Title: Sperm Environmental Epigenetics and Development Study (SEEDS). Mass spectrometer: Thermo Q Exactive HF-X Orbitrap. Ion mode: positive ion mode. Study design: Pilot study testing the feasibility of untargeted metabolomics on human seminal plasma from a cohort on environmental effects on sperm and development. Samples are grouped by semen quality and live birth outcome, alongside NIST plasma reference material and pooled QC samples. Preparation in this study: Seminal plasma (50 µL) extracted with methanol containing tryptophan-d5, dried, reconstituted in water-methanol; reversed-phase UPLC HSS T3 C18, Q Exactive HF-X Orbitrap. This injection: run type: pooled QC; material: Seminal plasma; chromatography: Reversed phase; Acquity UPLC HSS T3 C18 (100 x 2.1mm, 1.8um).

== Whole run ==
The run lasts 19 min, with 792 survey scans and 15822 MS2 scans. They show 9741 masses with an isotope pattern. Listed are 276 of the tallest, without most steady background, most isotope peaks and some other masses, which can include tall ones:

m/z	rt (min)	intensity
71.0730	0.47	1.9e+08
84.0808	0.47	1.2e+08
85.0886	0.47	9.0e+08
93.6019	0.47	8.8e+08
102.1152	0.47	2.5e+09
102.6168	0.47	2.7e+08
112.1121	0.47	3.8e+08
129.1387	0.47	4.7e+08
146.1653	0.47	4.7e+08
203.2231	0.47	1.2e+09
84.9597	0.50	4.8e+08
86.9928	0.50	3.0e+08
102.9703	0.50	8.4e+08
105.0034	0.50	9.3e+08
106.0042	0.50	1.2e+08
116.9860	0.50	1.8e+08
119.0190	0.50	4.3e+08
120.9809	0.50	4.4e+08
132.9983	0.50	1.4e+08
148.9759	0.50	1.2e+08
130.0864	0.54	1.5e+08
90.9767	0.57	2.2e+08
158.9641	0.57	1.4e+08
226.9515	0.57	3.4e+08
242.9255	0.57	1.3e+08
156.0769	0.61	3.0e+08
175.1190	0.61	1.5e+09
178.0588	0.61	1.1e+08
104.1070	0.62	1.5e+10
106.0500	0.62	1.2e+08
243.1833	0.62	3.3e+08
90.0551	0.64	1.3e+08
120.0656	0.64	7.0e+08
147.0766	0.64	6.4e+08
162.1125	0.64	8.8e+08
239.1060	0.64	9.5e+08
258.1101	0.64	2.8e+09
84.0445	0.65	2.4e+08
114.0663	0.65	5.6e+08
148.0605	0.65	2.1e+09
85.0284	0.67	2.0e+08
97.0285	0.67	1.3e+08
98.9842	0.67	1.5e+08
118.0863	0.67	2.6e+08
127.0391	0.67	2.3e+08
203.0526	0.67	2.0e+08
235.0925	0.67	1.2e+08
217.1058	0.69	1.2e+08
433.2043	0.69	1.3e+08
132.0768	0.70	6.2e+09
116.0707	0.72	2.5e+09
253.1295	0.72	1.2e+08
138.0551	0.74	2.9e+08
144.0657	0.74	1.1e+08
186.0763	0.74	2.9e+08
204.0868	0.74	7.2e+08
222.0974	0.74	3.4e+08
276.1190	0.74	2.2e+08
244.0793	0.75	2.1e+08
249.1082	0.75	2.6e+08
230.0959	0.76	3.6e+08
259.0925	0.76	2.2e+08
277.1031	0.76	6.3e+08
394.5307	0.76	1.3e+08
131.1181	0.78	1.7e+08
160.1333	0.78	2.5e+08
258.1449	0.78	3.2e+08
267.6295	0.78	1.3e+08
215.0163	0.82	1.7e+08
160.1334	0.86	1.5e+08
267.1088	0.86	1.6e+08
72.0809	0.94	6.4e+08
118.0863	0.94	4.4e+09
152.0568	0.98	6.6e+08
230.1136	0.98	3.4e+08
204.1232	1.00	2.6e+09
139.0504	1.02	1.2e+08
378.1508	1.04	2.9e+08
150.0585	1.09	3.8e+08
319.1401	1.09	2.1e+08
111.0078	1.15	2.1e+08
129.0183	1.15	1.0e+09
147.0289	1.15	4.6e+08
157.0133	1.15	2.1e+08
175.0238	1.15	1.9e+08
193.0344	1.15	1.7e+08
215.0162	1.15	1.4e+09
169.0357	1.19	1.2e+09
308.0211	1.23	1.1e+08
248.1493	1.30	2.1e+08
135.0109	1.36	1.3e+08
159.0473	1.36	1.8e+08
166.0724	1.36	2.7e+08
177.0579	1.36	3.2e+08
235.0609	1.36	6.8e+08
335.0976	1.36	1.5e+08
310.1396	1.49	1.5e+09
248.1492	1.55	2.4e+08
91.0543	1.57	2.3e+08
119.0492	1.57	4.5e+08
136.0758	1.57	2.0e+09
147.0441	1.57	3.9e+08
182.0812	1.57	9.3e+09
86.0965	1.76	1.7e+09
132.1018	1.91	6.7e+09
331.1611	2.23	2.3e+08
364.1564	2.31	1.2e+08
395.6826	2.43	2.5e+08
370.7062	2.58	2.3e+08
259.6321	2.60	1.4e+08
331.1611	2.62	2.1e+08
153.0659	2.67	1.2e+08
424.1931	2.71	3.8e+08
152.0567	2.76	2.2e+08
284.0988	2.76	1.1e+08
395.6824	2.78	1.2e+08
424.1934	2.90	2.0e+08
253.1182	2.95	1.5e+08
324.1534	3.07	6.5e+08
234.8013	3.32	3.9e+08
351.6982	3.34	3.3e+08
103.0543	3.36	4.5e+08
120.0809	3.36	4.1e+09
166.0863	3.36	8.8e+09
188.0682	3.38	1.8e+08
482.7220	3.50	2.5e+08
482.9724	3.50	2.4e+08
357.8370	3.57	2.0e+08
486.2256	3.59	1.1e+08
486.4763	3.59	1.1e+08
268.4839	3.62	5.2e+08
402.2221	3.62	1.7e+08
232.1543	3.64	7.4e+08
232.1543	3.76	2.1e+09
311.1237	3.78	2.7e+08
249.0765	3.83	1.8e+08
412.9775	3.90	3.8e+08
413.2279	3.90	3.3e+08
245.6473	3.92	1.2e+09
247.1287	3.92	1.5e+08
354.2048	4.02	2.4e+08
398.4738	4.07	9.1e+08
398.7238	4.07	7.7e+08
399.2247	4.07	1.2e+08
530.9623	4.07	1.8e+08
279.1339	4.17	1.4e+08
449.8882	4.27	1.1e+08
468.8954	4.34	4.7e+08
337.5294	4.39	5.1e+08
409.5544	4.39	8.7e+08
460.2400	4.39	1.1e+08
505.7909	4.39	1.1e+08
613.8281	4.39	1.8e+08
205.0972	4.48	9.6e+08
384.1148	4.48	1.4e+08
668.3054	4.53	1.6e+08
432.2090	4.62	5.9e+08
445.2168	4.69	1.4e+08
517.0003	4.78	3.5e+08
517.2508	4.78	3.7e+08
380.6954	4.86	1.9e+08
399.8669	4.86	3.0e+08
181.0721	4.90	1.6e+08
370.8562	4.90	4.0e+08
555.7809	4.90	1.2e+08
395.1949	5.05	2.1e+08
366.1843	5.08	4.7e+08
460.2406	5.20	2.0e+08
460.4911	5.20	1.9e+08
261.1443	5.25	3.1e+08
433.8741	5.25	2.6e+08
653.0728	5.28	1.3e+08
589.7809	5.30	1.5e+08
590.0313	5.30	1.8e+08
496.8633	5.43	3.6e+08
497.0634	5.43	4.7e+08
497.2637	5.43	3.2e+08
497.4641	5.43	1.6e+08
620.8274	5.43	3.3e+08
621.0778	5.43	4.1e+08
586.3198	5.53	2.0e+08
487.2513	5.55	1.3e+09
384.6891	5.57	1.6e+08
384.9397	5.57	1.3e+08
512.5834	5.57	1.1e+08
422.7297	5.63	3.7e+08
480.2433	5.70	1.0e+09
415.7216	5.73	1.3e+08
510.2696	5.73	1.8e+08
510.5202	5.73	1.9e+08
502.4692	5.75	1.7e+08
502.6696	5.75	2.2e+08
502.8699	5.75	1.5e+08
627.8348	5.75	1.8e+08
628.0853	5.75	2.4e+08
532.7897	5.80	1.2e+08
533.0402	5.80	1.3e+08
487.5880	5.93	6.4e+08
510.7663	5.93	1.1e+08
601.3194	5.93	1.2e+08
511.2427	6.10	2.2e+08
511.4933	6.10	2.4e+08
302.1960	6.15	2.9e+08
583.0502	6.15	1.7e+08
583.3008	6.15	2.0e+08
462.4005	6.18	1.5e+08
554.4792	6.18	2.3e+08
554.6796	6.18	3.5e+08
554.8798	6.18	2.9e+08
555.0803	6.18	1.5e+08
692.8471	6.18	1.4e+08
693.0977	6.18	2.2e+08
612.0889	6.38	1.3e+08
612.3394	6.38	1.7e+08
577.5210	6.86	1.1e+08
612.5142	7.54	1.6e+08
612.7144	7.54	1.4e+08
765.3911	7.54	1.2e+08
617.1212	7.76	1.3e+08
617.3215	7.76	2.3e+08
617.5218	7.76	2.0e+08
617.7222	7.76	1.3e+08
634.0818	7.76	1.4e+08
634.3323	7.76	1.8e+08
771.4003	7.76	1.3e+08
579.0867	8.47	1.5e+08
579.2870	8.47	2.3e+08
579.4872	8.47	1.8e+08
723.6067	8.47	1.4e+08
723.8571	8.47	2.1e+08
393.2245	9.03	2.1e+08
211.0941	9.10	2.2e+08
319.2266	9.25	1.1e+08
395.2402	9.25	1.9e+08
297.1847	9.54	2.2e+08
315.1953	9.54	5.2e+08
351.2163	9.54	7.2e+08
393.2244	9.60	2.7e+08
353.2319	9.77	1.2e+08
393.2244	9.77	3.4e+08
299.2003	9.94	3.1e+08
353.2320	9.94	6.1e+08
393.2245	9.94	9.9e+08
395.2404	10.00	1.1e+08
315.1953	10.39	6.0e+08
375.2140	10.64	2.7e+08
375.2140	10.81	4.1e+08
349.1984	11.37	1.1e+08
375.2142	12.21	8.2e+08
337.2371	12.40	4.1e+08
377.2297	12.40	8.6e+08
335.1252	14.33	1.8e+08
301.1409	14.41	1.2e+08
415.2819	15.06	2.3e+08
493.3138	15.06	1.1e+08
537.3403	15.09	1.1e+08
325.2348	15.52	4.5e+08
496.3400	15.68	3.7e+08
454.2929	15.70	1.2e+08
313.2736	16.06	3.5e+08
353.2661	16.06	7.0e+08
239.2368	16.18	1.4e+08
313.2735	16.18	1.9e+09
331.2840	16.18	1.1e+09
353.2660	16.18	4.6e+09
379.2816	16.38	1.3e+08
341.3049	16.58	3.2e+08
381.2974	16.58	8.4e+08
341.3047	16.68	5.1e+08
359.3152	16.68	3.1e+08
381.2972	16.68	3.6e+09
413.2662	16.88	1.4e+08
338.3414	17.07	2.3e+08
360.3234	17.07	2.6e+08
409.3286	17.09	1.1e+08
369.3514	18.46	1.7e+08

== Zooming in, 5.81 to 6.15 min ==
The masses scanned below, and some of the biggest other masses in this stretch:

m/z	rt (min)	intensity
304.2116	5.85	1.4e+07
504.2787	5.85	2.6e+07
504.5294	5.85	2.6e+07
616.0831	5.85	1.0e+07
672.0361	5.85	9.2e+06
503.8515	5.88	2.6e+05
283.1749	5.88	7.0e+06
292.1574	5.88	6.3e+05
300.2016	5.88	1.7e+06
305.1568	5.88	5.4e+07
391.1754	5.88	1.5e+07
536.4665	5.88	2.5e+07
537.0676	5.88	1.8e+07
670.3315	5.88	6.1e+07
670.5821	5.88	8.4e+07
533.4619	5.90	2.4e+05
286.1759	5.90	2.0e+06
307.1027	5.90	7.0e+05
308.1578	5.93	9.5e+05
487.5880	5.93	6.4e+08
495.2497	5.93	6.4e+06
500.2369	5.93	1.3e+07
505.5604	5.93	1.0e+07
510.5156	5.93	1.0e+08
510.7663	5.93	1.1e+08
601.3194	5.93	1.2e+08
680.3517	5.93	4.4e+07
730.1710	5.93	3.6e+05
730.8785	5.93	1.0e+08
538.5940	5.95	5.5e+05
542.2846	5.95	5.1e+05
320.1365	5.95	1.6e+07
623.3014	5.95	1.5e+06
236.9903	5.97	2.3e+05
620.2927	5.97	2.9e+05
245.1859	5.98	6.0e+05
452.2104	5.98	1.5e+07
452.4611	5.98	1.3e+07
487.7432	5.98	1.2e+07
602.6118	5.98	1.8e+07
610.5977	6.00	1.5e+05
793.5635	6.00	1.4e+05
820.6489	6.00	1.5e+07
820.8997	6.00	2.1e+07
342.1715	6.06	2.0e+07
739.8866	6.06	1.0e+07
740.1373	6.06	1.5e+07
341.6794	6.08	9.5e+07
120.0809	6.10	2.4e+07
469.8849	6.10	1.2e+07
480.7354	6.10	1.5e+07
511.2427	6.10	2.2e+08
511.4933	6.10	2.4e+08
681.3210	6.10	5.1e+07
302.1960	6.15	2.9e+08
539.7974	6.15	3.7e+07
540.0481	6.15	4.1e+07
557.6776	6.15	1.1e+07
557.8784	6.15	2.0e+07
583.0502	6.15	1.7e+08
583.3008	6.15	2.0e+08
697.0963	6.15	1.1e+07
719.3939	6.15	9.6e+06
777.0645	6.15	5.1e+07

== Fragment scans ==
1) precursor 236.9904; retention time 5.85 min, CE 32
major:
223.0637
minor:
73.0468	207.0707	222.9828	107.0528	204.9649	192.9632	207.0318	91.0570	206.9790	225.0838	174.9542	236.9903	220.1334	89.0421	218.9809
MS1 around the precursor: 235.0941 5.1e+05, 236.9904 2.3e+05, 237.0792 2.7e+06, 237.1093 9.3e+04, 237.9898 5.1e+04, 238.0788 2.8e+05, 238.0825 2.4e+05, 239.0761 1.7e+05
Reads as siloxane background ion. (p = 0.95) The spectrum may be mixed.

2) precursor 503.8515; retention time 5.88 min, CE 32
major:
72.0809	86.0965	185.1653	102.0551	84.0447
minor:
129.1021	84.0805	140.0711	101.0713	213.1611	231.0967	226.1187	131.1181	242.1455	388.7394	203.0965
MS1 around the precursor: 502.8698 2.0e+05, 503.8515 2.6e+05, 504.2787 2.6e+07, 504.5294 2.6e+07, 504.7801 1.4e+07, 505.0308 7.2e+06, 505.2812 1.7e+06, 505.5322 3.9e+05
Low-mass fragments fit 140.0711 C7H10NO2+, 131.1181 C6H15N2O+, 129.1021 C6H13N2O+, 102.0551 C4H8NO2+, 101.0713 C4H9N2O+, 86.0965 C5H12N+, 84.0805 C5H10N+, 84.0447 C4H6NO+, 72.0809 C4H10N+. Formula: undetermined. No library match. The spectrum may be mixed.

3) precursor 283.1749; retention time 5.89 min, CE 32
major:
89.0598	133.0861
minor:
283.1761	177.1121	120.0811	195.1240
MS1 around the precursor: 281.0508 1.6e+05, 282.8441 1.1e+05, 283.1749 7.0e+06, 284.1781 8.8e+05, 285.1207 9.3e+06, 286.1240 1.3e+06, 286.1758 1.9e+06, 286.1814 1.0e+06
Neutral formula C12H26O7 ([M+H]+); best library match Hexaethylene glycol, SMILES OCCOCCOCCOCCOCCOCCO. Compound class: Organooxygen compounds.
Assigned peaks: 283.1761 precursor; 177.1121 C8H17O4+ (piece *CCOCCOCCOCCO); 133.0861 C6H13O3+ (piece *CCOCCOCCO); 89.0598 C4H9O2+ (piece *CCOCCO)

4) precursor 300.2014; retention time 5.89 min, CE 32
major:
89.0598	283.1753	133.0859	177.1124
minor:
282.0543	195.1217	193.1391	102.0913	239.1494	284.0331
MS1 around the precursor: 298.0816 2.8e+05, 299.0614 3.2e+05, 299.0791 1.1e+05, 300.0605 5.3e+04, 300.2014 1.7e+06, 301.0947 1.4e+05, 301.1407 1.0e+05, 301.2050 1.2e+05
Comes out with scan 3, and the two masses fit one molecule, C12H26O7, as [M+H]+ there and [M+NH4]+ here. Hexaethylene glycol, OCCOCCOCCOCCOCCOCCO; C12H26O7, [M+NH4]+. No standard was run. (p = 0.93). Likely class: Organooxygen compounds.
Candidates for C12H26O7 [M+NH4]+, with the chance of each: Hexaethylene glycol, OCCOCCOCCOCCOCCOCCO: 93%; none of these: 7%
Assigned peaks: 283.1753 C12H27O7+ loss of NH3; 239.1494 C10H23O6+ (piece *OCCOCCOCCOCCOCCO); 133.0859 C6H13O3+ (piece *CCOCCOCCO); 89.0598 C4H9O2+ (piece *CCOCCO)

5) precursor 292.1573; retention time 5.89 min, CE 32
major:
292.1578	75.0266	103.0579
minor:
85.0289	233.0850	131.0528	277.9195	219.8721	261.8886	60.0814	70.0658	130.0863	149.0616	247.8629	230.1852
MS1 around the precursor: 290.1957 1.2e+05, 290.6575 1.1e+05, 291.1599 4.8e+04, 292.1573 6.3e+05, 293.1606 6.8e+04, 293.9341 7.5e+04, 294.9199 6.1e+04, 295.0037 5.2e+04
Tentative composition C13H26NO4S+. (p = 0.76).
Assigned peaks: 292.1578 precursor; 233.0850 C10H17O4S+ loss of C3H9N; 131.0528 C6H11OS+; 130.0863 C6H12NO2+; 103.0579 C5H11S+; 85.0289 C4H5O2+; 75.0266 C3H7S+; 70.0658 C4H8N+; 60.0814 C3H10N+

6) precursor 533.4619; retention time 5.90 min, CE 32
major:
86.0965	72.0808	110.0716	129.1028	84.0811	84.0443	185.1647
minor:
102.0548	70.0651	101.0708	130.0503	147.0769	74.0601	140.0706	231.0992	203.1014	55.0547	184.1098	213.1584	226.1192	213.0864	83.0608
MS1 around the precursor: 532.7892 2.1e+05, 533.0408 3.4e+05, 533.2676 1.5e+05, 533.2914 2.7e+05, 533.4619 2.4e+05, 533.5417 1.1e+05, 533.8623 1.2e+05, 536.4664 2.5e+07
Low-mass fragments fit 147.0769 C5H11N2O3+, 140.0706 C7H10NO2+, 130.0503 C5H8NO3+, 129.1028 C6H13N2O+, 110.0716 C5H8N3+, 102.0548 C4H8NO2+, 101.0708 C4H9N2O+, 86.0965 C5H12N+, 84.0811 C5H10N+, 84.0443 C4H6NO+, 83.0608 C4H7N2+, 74.0601 C3H8NO+, 72.0808 C4H10N+, 70.0651 C4H8N+, 55.0547 C4H7+. Formula: undetermined. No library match. The spectrum may be mixed.

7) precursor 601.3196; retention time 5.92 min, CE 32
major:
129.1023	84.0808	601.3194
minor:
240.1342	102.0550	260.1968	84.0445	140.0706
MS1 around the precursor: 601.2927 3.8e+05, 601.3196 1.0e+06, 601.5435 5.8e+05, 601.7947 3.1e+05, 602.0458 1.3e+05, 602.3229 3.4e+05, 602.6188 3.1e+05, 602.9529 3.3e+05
Ion formula C26H45N6O10+; adduct and structure open. (p = 0.98). Likely class: Polypeptides.
Assigned peaks: 601.3194 precursor; 260.1968 C12H26N3O3+; 240.1342 C11H18N3O3+; 140.0706 C7H10NO2+; 129.1023 C6H13N2O+; 102.0550 C4H8NO2+; 84.0808 C5H10N+; 84.0445 C4H6NO+

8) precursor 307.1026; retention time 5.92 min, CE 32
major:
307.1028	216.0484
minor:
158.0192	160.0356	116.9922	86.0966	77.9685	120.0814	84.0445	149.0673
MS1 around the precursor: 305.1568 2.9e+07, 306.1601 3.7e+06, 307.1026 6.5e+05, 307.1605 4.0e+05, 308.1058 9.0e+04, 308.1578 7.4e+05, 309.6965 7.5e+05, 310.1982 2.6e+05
Low-mass fragments fit 120.0814 C8H10N+, 86.0966 C5H12N+, 84.0445 C4H6NO+. Formula: undetermined. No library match.

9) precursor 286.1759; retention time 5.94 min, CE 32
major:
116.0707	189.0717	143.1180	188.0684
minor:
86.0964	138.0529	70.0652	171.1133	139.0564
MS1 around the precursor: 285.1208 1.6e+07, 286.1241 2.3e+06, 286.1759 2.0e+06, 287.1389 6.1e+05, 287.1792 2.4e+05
Likely formula C13H23N3O4 ([M+H]+, ion C13H24N3O4+). (p = 0.99). Likely class: Carboxylic acids and derivatives.
Candidates for C13H23N3O4 [M+H]+, with the chance of each: Gly-Ile-Pro, CCC(C)C(NC(=O)CN)C(=O)N1CCCC1C(=O)O: 7%; Gly-Leu-Pro, CC(C)CC(NC(=O)CN)C(=O)N1CCCC1C(=O)O: 6%; CC(C)CC(N)C(=O)NCC(=O)N1CCCC1C(=O)O: 5%; none of these: 82%
Assigned peaks: 171.1133 C8H15N2O2+; 143.1180 C7H15N2O+; 116.0707 C5H10NO2+; 86.0964 C5H12N+; 70.0652 C4H8N+

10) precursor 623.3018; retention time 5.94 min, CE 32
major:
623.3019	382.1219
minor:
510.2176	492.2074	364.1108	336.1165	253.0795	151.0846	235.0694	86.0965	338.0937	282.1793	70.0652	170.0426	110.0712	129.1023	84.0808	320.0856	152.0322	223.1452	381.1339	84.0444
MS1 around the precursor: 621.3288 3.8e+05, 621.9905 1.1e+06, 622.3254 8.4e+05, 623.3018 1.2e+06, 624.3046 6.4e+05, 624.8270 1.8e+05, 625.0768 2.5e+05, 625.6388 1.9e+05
Likely formula C26H44N6O10 ([M+Na]+, ion C26H44N6NaO10+). (p = 0.95). Likely class: Polypeptides.
Assigned peaks: 623.3019 precursor; 510.2176 C20H33N5NaO9+; 492.2074 C20H31N5NaO8+; 381.1339 C9H22N6NaO9+; 320.0856 C12H15N3NaO6+; 282.1793 C12H25N3NaO3+; 253.0795 C9H14N2NaO5+; 235.0694 C9H12N2NaO4+; 170.0426 C5H9NNaO4+; 152.0322 C5H7NNaO3+; 151.0846 C6H12N2NaO+; 129.1023 C6H13N2O+; 110.0712 C5H8N3+; 86.0965 C5H12N+; 84.0808 C5H10N+; 84.0444 C4H6NO+; 70.0652 C4H8N+

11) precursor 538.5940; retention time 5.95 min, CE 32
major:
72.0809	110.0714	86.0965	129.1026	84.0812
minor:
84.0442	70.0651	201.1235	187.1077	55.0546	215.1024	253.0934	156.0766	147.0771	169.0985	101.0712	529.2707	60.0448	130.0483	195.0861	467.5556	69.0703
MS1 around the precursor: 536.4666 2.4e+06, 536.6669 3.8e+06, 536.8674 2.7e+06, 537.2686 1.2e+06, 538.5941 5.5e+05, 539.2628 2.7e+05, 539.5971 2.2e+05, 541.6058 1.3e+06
Low-mass fragments fit 156.0766 C6H10N3O2+, 147.0771 C5H11N2O3+, 129.1026 C6H13N2O+, 110.0714 C5H8N3+, 101.0712 C4H9N2O+, 86.0965 C5H12N+, 84.0812 C5H10N+, 84.0442 C4H6NO+, 72.0809 C4H10N+, 70.0651 C4H8N+, 60.0448 C2H6NO+, 55.0546 C4H7+. Formula: undetermined. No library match.

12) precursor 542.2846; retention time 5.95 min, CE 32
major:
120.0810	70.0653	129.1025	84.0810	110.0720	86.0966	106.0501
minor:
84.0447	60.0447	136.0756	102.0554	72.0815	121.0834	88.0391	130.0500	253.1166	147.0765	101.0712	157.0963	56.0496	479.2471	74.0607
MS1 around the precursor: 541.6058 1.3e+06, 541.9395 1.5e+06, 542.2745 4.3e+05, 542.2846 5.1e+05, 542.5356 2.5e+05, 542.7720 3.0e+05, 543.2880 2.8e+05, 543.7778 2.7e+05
Low-mass fragments fit 147.0765 C5H11N2O3+, 136.0756 C8H10NO+, 130.0500 C5H8NO3+, 129.1025 C6H13N2O+, 120.0810 C8H10N+, 106.0501 C3H8NO3+, 102.0554 C4H8NO2+, 101.0712 C4H9N2O+, 88.0391 C3H6NO2+, 86.0966 C5H12N+, 84.0810 C5H10N+, 84.0447 C4H6NO+, 74.0607 C3H8NO+, 70.0653 C4H8N+, 60.0447 C2H6NO+, 56.0496 C3H6N+. Formula: undetermined. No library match. The spectrum may be mixed.

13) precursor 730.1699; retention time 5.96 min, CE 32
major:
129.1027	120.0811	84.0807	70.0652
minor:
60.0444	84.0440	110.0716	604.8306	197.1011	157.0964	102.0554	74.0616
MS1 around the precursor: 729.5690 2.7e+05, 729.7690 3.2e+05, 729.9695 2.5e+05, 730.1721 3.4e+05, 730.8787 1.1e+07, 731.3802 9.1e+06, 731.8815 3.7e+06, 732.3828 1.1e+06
Low-mass fragments fit 129.1027 C6H13N2O+, 120.0811 C8H10N+, 110.0716 C5H8N3+, 102.0554 C4H8NO2+, 84.0807 C5H10N+, 84.0440 C4H6NO+, 70.0652 C4H8N+, 60.0444 C2H6NO+. Formula: undetermined. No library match. The spectrum may be mixed.

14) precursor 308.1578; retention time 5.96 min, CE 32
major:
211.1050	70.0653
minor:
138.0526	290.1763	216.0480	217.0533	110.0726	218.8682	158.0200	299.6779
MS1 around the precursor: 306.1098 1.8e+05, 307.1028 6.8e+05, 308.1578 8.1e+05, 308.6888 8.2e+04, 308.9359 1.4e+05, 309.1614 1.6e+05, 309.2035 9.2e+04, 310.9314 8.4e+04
Elutes with scan 9, and together they fit one molecule, C13H23N3O4, as [M+H]+ there and [M+Na]+ here. From this scan alone: Low-mass fragments fit 70.0653 C4H8N+. Candidate ion formulas, none certain: C13H23N3NaO4+, score 0.31. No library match.

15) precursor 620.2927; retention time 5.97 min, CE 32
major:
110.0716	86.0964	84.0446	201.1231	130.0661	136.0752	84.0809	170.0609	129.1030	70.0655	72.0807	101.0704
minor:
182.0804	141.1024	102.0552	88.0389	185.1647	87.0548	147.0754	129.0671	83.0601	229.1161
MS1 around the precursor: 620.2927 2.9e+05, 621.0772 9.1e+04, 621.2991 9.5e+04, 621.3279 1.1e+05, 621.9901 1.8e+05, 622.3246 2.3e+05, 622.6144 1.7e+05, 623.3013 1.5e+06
Low-mass fragments fit 141.1024 C7H13N2O+, 129.1030 C6H13N2O+, 110.0716 C5H8N3+, 102.0552 C4H8NO2+, 88.0389 C3H6NO2+, 87.0548 C3H7N2O+, 86.0964 C5H12N+, 84.0809 C5H10N+, 84.0446 C4H6NO+, 83.0601 C4H7N2+, 72.0807 C4H10N+, 70.0655 C4H8N+. Formula: undetermined. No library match.

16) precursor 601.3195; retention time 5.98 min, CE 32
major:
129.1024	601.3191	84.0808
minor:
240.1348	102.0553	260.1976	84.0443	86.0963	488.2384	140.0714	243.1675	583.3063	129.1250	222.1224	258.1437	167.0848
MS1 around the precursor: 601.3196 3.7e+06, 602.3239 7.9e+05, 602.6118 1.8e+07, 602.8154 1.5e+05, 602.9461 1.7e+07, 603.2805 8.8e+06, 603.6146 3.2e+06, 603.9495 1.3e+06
Appears at about the same time as scan 10, and together they fit one molecule, C26H44N6O10, as [M+Na]+ there and [M+H]+ here. So this ion is probably C26H45N6O10+.
Assigned peaks: 601.3191 precursor; 488.2384 C25H34N3O7+; 260.1976 C12H26N3O3+; 240.1348 C11H18N3O3+; 129.1024 C6H13N2O+; 102.0553 C4H8NO2+; 86.0963 C5H12N+; 84.0808 C5H10N+; 84.0443 C4H6NO+

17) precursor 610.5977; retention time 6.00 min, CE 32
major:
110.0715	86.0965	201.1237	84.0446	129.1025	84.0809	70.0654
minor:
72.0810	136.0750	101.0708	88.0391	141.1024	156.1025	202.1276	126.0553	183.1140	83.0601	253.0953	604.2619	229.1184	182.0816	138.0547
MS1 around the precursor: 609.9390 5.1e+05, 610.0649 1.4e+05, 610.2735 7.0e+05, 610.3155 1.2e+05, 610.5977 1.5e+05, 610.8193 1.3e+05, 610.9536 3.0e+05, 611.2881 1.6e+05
Low-mass fragments fit 156.1025 C8H14NO2+, 141.1024 C7H13N2O+, 138.0547 C7H8NO2+, 129.1025 C6H13N2O+, 126.0553 C6H8NO2+, 110.0715 C5H8N3+, 101.0708 C4H9N2O+, 88.0391 C3H6NO2+, 86.0965 C5H12N+, 84.0809 C5H10N+, 84.0446 C4H6NO+, 83.0601 C4H7N2+, 72.0810 C4H10N+, 70.0654 C4H8N+. Formula: undetermined. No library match. The spectrum may be mixed.

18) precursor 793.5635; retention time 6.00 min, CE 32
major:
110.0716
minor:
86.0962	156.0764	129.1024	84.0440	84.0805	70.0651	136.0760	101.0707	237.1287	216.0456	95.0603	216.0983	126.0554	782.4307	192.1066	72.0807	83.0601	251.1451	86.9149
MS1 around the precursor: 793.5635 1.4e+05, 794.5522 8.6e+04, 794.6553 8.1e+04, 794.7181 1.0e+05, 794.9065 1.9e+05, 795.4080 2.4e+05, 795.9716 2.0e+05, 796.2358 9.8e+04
Low-mass fragments fit 156.0764 C6H10N3O2+, 136.0760 C8H10NO+, 129.1024 C6H13N2O+, 126.0554 C6H8NO2+, 110.0716 C5H8N3+, 101.0707 C4H9N2O+, 95.0603 C5H7N2+, 86.0962 C5H12N+, 84.0805 C5H10N+, 84.0440 C4H6NO+, 83.0601 C4H7N2+, 72.0807 C4H10N+, 70.0651 C4H8N+. Formula: undetermined. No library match.

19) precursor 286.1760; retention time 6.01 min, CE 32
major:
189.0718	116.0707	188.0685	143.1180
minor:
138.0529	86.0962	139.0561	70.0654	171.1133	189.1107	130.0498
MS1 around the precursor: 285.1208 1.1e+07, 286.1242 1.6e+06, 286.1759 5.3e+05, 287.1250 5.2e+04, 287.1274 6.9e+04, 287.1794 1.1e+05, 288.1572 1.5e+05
Likely formula C13H23N3O4 ([M+H]+, ion C13H24N3O4+). The spectrum may be mixed.

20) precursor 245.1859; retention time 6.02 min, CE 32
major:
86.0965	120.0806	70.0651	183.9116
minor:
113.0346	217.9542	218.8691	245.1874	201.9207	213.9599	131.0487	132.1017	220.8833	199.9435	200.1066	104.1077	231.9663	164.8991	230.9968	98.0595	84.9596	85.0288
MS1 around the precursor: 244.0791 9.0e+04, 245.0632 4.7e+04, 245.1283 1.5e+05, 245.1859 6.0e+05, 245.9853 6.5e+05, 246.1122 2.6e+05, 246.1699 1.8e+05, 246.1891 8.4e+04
Likely formula C12H24N2O3 ([M+H]+, ion C12H25N2O3+). (p = 0.76). Likely class: Carboxylic acids and derivatives.
Assigned peaks: 245.1874 precursor; 132.1017 C6H14NO2+; 131.0487 C9H7O+; 120.0806 C8H10N+; 113.0346 C4H5N2O2+; 104.1077 C5H14NO+; 98.0595 C5H8NO+; 86.0965 C5H12N+; 85.0288 C4H5O2+; 70.0651 C4H8N+

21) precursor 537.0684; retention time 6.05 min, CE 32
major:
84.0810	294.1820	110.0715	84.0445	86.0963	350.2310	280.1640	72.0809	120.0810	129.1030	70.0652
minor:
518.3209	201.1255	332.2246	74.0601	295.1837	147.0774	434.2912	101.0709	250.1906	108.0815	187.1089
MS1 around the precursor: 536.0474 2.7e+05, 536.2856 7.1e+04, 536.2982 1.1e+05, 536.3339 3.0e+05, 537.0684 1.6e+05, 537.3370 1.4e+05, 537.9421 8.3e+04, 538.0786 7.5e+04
Low-mass fragments fit 129.1030 C6H13N2O+, 120.0810 C8H10N+, 110.0715 C5H8N3+, 108.0815 C7H10N+, 101.0709 C4H9N2O+, 86.0963 C5H12N+, 84.0810 C5H10N+, 84.0445 C4H6NO+, 74.0601 C3H8NO+, 72.0809 C4H10N+, 70.0652 C4H8N+. Formula: undetermined. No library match. The spectrum may be mixed.

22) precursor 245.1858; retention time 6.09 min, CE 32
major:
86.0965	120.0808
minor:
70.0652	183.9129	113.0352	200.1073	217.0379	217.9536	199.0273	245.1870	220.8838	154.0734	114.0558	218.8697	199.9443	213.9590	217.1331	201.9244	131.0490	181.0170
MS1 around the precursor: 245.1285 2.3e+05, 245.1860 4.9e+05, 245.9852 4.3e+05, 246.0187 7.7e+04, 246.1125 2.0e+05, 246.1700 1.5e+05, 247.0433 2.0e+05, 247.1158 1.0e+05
Likely formula C12H24N2O3 ([M+H]+, ion C12H25N2O3+). (p = 0.71). Likely class: Carboxylic acids and derivatives. This scan alone may not settle the call.
Assigned peaks: 245.1870 precursor; 120.0808 C8H10N+; 114.0558 C5H8NO2+; 113.0352 C4H5N2O2+; 86.0965 C5H12N+; 70.0652 C4H8N+

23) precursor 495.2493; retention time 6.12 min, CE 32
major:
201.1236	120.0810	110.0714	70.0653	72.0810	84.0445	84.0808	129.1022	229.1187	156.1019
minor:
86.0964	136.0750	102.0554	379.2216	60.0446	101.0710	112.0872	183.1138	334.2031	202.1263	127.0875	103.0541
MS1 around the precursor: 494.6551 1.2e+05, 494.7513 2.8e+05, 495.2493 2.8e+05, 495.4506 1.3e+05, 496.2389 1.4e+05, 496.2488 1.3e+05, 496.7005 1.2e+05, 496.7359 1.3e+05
Low-mass fragments fit 156.1019 C8H14NO2+, 129.1022 C6H13N2O+, 120.0810 C8H10N+, 112.0872 C5H10N3+, 110.0714 C5H8N3+, 103.0541 C8H7+, 102.0554 C4H8NO2+, 101.0710 C4H9N2O+, 86.0964 C5H12N+, 84.0808 C5H10N+, 84.0445 C4H6NO+, 72.0810 C4H10N+, 70.0653 C4H8N+, 60.0446 C2H6NO+. Formula: undetermined. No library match. The spectrum may be mixed.

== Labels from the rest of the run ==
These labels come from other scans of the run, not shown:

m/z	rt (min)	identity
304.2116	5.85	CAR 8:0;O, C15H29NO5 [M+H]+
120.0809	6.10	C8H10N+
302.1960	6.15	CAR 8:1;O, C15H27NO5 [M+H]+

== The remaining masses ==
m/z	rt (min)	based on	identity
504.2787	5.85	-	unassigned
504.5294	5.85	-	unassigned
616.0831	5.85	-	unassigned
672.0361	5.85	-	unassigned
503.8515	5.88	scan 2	unassigned
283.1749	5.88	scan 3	putatively Hexaethylene glycol, C12H26O7 [M+H]+, usually a lab contaminant
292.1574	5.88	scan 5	tentatively C13H26NO4S+
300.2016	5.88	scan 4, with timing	probably [M+NH4]+ of the molecule that gives 283.1749 (putatively Hexaethylene glycol), usually a lab contaminant
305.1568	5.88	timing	probably [M+Na]+ of the molecule that gives 283.1749 (putatively Hexaethylene glycol), usually a lab contaminant
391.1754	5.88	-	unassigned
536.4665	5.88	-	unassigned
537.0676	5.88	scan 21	unassigned
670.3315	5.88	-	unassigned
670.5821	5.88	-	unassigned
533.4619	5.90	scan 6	unassigned
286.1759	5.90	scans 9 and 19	probably C13H23N3O4 [M+H]+
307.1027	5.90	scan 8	unassigned
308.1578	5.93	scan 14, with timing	probably [M+Na]+ of the molecule that gives 286.1759 (C13H23N3O4)
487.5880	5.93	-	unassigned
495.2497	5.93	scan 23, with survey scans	probably an isotope peak of 494.9153
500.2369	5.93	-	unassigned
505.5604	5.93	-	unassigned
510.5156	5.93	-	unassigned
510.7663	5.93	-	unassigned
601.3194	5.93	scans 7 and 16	probably C26H44N6O10 [M+H]+
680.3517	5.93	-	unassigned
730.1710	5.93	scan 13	unassigned
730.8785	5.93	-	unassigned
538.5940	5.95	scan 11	unassigned
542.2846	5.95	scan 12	unassigned
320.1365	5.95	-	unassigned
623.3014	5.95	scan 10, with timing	probably [M+Na]+ of the molecule that gives 601.3194 (C26H44N6O10)
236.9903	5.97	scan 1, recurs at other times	probably a siloxane background ion (perhaps background, or a peak's tail)
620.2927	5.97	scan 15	unassigned
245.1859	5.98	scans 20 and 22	probably C12H24N2O3 [M+H]+
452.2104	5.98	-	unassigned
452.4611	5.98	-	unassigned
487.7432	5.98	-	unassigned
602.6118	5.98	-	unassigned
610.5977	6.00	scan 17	unassigned
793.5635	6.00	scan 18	unassigned
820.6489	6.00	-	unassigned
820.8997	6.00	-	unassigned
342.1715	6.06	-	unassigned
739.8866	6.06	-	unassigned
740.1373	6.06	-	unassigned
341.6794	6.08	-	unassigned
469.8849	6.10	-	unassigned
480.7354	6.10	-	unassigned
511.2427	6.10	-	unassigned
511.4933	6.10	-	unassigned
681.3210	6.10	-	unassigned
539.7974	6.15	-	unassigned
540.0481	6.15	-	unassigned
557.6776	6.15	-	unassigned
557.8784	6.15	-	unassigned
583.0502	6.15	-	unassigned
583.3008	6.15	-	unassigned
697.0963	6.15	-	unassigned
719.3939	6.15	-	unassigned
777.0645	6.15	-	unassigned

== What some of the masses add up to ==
- At 5.88 min, 3 masses probably come from one molecule, putatively Hexaethylene glycol (C12H26O7), usually a lab contaminant: 283.1749 [M+H]+, 305.1568 [M+Na]+ and 300.2016 [M+NH4]+.
- At 5.90 min, 2 masses probably come from one molecule, C13H23N3O4: 286.1759 [M+H]+ and 308.1578 [M+Na]+.
- At 5.93 min, 2 masses probably come from one molecule, C26H44N6O10: 601.3194 [M+H]+ and 623.3014 [M+Na]+.